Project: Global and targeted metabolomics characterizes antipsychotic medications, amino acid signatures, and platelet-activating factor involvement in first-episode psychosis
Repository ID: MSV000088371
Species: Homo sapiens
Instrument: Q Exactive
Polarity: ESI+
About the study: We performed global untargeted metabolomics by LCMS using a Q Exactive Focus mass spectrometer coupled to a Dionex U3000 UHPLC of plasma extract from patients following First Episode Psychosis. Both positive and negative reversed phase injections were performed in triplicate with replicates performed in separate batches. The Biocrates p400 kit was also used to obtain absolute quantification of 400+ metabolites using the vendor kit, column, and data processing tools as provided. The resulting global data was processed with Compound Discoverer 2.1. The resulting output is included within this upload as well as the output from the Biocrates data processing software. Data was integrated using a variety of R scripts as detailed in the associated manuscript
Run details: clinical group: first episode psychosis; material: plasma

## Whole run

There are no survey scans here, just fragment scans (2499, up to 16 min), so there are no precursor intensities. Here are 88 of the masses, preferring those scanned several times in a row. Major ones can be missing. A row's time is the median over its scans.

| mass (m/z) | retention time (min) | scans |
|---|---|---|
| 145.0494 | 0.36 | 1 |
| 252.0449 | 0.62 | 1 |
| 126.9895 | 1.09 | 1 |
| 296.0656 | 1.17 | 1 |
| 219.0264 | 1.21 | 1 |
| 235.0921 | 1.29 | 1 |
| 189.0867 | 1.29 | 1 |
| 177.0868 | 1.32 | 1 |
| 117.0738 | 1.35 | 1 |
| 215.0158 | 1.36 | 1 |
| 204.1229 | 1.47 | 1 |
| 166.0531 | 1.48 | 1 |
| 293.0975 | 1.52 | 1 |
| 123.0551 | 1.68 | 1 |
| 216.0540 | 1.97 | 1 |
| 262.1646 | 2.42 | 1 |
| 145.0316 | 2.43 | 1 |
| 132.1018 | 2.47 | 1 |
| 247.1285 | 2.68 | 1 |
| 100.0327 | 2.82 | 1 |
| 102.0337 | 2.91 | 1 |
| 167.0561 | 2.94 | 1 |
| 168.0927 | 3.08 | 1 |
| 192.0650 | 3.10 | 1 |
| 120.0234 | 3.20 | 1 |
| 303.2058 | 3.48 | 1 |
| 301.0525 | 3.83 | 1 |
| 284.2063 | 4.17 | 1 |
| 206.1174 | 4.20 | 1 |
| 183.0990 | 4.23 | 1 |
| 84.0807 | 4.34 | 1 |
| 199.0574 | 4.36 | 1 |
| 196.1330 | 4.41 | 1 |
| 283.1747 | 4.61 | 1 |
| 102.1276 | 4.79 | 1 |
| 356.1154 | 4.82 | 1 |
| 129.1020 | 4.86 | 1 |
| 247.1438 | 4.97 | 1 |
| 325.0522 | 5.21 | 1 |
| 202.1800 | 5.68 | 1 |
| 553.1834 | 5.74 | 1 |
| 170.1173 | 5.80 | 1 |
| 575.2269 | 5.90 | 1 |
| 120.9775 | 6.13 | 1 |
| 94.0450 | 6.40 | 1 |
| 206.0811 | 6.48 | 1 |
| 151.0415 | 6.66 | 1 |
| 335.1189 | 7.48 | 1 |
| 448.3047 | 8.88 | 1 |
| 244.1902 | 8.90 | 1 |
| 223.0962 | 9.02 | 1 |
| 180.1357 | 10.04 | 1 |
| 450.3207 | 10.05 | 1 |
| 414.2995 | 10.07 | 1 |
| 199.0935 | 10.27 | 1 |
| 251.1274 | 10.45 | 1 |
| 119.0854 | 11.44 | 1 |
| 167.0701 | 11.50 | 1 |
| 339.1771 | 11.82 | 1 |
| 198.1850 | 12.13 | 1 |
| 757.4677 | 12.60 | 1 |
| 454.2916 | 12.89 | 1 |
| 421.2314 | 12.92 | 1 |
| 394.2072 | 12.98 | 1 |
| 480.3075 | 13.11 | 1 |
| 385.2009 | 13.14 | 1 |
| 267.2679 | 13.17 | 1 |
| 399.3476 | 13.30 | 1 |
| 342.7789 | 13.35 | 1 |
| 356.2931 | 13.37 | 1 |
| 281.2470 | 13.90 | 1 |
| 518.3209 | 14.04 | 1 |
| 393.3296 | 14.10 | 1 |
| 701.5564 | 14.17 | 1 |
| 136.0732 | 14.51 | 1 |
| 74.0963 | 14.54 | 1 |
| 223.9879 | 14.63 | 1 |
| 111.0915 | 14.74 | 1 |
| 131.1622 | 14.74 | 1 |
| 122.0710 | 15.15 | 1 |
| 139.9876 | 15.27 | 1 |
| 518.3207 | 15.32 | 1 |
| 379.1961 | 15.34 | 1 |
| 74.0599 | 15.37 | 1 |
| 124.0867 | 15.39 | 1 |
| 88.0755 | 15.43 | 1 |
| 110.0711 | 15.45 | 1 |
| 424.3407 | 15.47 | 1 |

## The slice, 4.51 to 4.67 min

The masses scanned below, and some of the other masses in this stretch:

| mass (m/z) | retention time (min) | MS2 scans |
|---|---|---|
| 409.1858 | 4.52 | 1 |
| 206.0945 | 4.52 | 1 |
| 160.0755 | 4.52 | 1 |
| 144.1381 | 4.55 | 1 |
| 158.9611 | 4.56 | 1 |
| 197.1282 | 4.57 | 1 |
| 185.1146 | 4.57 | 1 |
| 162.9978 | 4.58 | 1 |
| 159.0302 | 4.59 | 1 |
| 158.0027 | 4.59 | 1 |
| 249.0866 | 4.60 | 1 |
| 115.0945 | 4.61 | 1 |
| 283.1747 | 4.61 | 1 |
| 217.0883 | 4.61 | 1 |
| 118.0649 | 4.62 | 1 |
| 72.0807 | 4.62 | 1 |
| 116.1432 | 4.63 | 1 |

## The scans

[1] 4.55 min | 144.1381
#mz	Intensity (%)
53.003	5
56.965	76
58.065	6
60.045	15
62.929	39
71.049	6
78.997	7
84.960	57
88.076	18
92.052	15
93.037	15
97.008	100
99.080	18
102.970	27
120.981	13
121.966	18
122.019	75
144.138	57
Composition C8H18NO+; not identified further. A better scan would help confirm this. Much of the strong signal is not assigned to this ion.

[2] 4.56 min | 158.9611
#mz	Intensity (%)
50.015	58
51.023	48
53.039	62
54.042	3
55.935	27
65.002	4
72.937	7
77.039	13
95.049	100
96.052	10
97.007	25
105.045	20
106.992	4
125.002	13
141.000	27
Reads as iron adduct ion (FeC3H5NO3+). A better scan would help confirm this. Confidence 0.95.

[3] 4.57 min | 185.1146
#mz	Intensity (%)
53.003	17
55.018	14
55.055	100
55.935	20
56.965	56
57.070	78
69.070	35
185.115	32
Fragments with one fitting formula: 57.070 C4H9+.

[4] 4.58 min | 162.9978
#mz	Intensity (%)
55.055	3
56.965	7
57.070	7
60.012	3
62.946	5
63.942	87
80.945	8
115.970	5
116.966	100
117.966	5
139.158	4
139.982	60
Reads as inorganic or metal-containing ion. Confidence 0.80.

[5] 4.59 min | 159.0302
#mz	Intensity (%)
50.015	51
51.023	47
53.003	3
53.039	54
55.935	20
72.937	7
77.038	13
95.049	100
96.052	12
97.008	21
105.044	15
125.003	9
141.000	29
Composition C6H8NO2S+; not identified further. What was isolated is the M+1 isotope of that ion. Confidence 0.98.

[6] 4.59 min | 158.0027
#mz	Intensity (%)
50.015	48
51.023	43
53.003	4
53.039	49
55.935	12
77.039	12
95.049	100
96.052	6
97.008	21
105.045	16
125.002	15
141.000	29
Fragments with one fitting formula: 51.023 C4H3+.

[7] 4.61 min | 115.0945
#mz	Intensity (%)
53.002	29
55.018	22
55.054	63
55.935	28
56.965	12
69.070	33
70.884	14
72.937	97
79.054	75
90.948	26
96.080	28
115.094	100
Composition C6H12NO+; not identified further. What was isolated is the M+1 isotope of that ion. Confidence 0.98.

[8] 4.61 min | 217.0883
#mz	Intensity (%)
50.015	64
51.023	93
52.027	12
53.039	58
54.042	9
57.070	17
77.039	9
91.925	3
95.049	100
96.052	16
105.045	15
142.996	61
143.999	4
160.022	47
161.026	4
Candidate ion formulas, none certain: C10H17O3S+ 0.19. Fragments with one fitting formula: 95.049 C6H7O+, 57.070 C4H9+, 53.039 C4H5+, 51.023 C4H3+.

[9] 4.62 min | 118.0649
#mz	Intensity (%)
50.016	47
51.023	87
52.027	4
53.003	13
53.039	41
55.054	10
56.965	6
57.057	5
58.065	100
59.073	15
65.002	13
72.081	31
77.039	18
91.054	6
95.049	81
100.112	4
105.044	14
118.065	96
Composition C8H8N+; not identified further.

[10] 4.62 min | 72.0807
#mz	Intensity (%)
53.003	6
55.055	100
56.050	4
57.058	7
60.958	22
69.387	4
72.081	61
Composition C4H10N+; not identified further. Confidence 1.00.
Peaks: 55.055 C4H7+ | 56.050 C3H6N+ | 72.081 precursor

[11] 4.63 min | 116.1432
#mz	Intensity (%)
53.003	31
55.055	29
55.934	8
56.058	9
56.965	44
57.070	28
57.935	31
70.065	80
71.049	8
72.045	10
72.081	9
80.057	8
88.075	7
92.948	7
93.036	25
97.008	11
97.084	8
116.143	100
Best ion formula, uncertain: C7H18N+. This spectrum alone may not be enough to confirm it.

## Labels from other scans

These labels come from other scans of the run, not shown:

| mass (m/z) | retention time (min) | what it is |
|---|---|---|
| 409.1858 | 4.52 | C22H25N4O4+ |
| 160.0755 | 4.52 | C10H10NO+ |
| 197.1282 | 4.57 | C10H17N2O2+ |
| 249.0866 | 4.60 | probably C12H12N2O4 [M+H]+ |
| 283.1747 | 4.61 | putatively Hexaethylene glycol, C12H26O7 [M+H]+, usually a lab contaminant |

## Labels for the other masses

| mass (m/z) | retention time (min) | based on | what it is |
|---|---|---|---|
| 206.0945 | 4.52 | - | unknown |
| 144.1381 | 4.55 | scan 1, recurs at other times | probably C8H18NO+ (the spectrum may be mixed) (perhaps background, or a peak's tail) |
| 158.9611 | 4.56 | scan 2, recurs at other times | probably an iron adduct ion (perhaps background, or a peak's tail) |
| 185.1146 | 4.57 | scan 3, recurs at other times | unknown (perhaps background, or a peak's tail) |
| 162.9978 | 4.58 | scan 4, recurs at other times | probably an inorganic or metal-containing ion (perhaps background, or a peak's tail) |
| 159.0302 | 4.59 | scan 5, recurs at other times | perhaps an isotope peak of C6H8NO2S+ (perhaps background, or a peak's tail) |
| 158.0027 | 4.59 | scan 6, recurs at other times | unknown (perhaps background, or a peak's tail) |
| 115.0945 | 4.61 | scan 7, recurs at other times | perhaps an isotope peak of C6H12NO+ (perhaps background, or a peak's tail) |
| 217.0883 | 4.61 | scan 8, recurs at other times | unknown (perhaps background, or a peak's tail) |
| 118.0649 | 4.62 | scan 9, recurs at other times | probably C8H8N+ (perhaps background, or a peak's tail) |
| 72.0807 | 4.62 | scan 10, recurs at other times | C4H10N+ (perhaps background, or a peak's tail) |
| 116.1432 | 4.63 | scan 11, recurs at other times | tentatively C7H18N+ (perhaps background, or a peak's tail) |